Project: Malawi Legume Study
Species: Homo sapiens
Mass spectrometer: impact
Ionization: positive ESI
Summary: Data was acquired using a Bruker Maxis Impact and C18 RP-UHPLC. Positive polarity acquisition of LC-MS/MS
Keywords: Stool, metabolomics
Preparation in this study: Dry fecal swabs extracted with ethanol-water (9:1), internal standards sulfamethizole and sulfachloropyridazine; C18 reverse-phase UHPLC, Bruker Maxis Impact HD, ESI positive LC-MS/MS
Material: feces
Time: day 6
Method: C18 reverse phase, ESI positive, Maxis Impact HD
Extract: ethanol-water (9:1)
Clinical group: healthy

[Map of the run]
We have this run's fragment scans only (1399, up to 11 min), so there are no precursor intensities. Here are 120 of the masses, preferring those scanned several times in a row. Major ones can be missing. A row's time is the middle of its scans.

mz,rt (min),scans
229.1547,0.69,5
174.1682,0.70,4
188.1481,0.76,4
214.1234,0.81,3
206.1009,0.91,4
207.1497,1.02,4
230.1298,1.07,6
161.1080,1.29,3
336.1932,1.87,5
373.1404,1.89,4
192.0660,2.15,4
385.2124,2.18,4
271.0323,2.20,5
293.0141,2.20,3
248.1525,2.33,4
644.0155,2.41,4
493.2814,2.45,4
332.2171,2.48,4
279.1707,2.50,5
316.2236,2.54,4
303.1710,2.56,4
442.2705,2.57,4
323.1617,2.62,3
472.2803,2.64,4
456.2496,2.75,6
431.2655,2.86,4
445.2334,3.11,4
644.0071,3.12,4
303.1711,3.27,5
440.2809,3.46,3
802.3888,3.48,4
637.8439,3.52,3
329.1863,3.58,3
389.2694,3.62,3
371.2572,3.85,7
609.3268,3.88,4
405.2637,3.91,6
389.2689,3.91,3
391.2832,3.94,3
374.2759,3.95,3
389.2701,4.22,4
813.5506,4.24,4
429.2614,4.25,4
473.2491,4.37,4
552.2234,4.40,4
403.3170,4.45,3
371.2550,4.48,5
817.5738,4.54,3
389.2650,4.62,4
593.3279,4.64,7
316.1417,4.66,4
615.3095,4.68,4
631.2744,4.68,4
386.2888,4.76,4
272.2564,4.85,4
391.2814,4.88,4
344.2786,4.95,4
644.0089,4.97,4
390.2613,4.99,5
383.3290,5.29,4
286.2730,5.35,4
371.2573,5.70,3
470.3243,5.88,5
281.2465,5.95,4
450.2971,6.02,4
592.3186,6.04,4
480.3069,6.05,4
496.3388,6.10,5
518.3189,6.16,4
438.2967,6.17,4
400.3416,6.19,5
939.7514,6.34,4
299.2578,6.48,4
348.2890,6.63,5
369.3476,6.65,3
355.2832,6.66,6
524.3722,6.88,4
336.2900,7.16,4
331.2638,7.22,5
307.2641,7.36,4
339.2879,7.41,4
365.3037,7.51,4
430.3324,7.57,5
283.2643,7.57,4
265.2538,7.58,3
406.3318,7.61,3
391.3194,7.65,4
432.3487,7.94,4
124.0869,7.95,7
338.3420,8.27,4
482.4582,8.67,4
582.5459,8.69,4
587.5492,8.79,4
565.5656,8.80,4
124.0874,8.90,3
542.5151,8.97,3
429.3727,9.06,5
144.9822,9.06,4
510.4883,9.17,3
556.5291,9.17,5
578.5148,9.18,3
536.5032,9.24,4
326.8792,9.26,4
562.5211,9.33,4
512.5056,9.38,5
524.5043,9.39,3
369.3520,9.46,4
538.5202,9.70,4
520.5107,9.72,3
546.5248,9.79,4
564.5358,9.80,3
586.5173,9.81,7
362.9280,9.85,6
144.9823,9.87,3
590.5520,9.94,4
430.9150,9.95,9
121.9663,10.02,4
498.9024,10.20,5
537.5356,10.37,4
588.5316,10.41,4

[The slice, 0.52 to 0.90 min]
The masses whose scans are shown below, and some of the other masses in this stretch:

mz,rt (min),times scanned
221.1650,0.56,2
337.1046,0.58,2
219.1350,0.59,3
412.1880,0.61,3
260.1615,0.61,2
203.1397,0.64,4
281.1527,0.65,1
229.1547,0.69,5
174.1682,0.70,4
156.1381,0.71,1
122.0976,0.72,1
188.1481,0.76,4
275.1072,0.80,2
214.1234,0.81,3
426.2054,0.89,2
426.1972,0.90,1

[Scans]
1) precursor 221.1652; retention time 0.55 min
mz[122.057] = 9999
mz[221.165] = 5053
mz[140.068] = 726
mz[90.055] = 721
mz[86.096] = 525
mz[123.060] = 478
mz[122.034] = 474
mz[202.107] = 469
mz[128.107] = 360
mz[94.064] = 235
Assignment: Best ion formula, uncertain: C13H21N2O+. Some main peaks are unassigned, so the spectrum may be mixed.

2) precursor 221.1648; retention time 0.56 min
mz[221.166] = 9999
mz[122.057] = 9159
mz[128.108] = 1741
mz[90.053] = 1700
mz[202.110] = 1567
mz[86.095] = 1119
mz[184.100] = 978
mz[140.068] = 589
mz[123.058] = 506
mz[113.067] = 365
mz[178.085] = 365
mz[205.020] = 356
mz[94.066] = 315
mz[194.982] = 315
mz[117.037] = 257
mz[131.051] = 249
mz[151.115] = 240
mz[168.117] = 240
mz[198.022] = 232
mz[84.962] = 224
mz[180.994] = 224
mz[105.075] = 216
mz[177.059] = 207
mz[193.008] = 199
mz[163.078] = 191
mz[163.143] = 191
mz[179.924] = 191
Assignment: Best ion formula, uncertain: C13H21N2O+.

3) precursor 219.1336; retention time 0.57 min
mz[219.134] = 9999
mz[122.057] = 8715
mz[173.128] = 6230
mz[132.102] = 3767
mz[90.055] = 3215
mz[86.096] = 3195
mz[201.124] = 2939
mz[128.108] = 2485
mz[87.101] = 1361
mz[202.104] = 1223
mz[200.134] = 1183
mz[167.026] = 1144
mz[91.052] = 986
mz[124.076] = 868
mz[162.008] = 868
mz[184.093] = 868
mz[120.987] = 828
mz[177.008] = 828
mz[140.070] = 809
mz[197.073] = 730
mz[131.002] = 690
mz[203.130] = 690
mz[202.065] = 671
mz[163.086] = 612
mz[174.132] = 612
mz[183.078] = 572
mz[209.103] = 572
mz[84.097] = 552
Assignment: Losses from the precursor: CH2O2 to 173.128. Ion C9H19N2O4+, likely [M+H]+ of C9H18N2O4; structure open. Estimated probability 0.79.
Structure candidates for C9H18N2O4 [M+H]+, most likely first:
Serylleucine, CC(C)CC(NC(=O)C(N)CO)C(=O)O: 6%
CC(C)CC(NC(=O)C(O)CN)C(=O)O: 4%
not listed: 90%

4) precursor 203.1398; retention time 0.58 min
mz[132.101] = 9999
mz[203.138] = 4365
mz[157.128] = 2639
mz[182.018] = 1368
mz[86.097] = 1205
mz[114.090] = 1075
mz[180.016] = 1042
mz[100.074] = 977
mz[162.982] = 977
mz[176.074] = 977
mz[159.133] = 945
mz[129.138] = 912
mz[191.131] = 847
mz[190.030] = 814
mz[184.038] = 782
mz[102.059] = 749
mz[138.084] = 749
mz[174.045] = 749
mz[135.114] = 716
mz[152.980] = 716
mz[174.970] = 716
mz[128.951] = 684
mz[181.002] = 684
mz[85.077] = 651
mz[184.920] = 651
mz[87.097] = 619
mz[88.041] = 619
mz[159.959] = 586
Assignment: Tentatively Ala-Leu, CC(C)CC(NC(=O)C(C)N)C(=O)O or a related isomer (C9H18N2O3, [M+H]+). Estimated probability 0.56.

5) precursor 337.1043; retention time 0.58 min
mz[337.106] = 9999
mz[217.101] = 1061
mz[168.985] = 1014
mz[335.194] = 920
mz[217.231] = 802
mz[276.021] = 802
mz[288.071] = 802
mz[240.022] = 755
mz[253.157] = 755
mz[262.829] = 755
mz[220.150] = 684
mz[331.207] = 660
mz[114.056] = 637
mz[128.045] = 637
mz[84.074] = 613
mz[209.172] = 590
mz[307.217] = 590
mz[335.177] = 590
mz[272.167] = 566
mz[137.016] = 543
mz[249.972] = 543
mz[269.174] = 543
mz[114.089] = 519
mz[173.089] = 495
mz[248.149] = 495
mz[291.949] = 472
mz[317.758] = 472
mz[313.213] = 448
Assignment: Best ion formula, uncertain: C18H18NaO5+. This ion alone may not settle the call.

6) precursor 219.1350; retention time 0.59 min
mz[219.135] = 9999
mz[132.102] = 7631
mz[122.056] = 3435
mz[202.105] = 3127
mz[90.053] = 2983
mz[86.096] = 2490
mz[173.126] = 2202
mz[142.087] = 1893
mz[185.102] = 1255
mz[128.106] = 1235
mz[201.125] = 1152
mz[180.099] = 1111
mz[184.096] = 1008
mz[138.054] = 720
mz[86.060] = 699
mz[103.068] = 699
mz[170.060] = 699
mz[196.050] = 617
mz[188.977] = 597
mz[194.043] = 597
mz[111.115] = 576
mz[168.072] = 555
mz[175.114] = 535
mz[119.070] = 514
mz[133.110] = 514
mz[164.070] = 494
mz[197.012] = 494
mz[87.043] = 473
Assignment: Ion C9H19N2O4+, likely [M+H]+ of C9H18N2O4; structure open.

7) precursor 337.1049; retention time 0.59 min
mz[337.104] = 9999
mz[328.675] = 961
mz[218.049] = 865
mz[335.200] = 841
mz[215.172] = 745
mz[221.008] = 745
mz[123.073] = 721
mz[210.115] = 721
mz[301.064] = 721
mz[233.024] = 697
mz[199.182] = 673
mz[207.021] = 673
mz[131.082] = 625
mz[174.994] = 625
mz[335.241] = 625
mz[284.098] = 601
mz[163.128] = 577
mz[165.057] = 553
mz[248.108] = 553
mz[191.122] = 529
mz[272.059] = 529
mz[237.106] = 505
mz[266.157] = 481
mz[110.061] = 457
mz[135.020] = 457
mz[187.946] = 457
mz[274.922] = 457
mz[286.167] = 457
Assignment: Best ion formula, uncertain: C18H18NaO5+. This ion alone may not settle the call.

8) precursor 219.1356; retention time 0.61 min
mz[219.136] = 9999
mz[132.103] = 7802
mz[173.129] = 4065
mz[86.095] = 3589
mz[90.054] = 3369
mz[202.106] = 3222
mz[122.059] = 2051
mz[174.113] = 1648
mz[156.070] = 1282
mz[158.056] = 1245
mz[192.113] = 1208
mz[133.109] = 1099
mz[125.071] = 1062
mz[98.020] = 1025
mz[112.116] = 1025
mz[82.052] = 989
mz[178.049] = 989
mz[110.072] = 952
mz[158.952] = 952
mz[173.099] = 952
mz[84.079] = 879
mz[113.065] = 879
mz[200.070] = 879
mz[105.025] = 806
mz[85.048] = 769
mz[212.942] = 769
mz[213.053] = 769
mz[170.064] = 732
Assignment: Losses from the precursor: CH3NO to 174.113, CH2O2 to 173.129. Small ions: 132.103 C6H14NO2+, 86.095 C5H12N+. Formula candidates: C9H19N2O4+ 0.76. Top candidate: [M+H]+ of C9H18N2O4. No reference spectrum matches.

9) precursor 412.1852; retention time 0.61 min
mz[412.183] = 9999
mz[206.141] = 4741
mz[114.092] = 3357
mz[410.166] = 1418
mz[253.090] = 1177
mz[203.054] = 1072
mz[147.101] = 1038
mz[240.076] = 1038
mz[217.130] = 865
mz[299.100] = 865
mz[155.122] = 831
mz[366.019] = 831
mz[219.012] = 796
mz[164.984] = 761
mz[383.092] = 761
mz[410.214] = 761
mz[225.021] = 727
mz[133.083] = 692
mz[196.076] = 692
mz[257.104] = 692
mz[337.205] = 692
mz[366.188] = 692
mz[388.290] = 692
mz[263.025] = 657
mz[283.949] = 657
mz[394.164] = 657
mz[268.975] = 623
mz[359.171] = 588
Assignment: Best ion formula, uncertain: C20H27N3NaO5+. This ion alone may not settle the call.

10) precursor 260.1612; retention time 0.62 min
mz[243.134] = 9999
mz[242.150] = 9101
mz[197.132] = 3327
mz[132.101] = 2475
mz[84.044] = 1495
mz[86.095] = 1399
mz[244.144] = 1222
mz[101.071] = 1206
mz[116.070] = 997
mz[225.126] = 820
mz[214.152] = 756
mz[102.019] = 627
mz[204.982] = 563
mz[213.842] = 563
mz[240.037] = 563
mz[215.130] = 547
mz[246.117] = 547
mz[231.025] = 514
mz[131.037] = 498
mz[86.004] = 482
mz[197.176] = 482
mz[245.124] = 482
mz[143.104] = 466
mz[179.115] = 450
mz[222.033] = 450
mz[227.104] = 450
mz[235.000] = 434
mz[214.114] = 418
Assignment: Losses from the precursor: NH3 to 243.134, H2O to 242.150. Ion C11H22N3O4+, likely [M+H]+ of C11H21N3O4; structure open. Estimated probability 0.78.

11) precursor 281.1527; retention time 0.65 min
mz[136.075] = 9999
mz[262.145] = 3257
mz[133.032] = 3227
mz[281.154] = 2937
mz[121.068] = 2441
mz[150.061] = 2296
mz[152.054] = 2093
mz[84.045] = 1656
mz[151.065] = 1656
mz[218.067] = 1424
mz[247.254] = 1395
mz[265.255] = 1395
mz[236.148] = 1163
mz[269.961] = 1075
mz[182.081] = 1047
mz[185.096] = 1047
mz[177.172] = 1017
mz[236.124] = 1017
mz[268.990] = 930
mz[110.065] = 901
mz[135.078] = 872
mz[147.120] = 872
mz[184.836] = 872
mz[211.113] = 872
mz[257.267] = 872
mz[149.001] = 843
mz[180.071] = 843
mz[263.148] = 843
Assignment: No confident formula. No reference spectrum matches.

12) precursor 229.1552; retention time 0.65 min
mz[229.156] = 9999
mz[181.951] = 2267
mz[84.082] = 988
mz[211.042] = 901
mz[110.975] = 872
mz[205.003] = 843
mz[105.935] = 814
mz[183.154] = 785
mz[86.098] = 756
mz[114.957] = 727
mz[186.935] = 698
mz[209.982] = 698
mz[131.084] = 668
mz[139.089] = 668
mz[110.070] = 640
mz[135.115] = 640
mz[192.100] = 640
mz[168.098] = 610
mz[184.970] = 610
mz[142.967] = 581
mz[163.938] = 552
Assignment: Best ion formula, uncertain: C11H21N2O3+. This scan alone may not settle the call.

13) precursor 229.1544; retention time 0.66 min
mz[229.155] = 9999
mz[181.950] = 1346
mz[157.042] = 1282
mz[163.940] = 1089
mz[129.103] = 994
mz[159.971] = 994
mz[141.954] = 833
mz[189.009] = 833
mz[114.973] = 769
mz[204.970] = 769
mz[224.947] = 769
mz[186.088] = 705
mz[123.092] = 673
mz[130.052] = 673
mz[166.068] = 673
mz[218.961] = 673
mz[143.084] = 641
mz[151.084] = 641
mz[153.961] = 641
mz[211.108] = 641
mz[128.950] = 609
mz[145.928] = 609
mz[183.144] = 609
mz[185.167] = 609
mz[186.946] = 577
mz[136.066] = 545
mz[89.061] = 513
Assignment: The ion is C11H21N2O3+. This scan alone may not settle the call.

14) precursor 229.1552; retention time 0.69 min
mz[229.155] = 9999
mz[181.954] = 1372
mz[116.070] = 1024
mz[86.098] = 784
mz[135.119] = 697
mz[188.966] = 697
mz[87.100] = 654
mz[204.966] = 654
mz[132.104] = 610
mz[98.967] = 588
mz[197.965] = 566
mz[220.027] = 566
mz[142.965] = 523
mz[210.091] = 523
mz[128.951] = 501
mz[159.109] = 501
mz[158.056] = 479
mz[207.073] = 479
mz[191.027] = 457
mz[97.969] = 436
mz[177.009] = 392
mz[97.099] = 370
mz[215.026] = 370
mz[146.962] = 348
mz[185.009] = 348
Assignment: Best ion formula, uncertain: C11H21N2O3+. This scan alone may not settle the call.

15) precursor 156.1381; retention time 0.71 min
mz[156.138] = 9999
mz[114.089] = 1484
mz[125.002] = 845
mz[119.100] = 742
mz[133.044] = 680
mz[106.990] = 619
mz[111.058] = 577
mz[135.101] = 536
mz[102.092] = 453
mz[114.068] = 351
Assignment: Ion C9H18NO+, likely [M+H]+ of C9H17NO; structure open.

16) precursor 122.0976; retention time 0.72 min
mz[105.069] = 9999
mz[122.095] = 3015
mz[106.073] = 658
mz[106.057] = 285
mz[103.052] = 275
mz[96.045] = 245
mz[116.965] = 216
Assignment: Best ion formula, uncertain: C8H12N+. This scan alone may not settle the call. Estimated probability 0.88.

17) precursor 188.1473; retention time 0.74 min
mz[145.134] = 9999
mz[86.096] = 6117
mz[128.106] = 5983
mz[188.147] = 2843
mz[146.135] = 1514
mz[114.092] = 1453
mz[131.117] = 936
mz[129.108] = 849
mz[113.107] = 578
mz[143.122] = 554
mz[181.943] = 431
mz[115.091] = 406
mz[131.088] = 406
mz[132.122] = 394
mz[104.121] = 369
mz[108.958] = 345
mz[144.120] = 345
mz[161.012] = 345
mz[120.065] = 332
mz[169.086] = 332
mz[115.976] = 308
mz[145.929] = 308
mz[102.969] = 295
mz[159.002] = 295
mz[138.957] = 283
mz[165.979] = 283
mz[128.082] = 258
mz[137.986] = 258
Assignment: Small ions: 86.096 C5H12N+. No confident formula. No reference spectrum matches.

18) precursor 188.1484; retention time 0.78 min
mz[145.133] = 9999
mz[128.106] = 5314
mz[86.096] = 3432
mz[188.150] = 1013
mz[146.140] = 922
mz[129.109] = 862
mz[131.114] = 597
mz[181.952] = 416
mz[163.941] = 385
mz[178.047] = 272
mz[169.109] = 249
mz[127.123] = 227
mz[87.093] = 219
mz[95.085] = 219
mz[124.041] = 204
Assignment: Small ions: 146.140 C5H16N5+. No confident formula. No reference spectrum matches.

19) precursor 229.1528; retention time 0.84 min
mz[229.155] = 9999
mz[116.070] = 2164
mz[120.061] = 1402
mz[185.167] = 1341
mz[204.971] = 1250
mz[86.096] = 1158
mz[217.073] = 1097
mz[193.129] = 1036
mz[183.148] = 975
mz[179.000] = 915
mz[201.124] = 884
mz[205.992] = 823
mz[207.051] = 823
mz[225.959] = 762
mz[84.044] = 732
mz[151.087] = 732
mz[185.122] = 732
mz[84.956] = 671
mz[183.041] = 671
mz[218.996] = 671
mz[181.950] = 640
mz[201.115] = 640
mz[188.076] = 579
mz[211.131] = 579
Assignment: The ion is C11H21N2O3+. This scan alone may not settle the call.

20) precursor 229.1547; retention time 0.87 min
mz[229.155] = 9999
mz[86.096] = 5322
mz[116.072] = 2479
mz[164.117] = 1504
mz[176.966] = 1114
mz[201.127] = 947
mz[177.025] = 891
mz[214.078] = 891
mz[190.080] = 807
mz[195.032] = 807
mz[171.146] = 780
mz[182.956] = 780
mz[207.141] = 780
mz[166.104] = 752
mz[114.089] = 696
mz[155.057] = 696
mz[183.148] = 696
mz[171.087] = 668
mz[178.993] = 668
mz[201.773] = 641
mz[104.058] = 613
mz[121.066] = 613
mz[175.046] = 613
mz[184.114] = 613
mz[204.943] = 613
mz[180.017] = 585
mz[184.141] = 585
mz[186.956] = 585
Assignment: Losses from the precursor: CH2O2 to 183.148. Best ion formula, uncertain: C11H21N2O3+.

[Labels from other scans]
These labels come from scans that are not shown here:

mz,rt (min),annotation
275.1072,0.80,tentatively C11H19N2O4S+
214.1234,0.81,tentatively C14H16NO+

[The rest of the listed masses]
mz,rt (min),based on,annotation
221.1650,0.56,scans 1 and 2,tentatively C13H21N2O+ (the spectrum may be mixed)
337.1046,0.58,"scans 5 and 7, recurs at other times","tentatively C18H18NaO5+ (perhaps background, or a peak's tail)"
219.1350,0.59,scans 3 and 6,probably C9H18N2O4 [M+H]+
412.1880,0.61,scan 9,tentatively C20H27N3NaO5+
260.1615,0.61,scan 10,probably C11H21N3O4 [M+H]+
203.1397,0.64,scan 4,"tentatively Ala-Leu or an isomer, C9H18N2O3 [M+H]+"
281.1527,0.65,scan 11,unknown
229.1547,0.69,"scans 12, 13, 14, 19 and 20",tentatively C11H21N2O3+
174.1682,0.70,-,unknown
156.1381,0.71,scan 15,probably C9H17NO [M+H]+
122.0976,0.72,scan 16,tentatively C8H12N+
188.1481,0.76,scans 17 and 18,unknown
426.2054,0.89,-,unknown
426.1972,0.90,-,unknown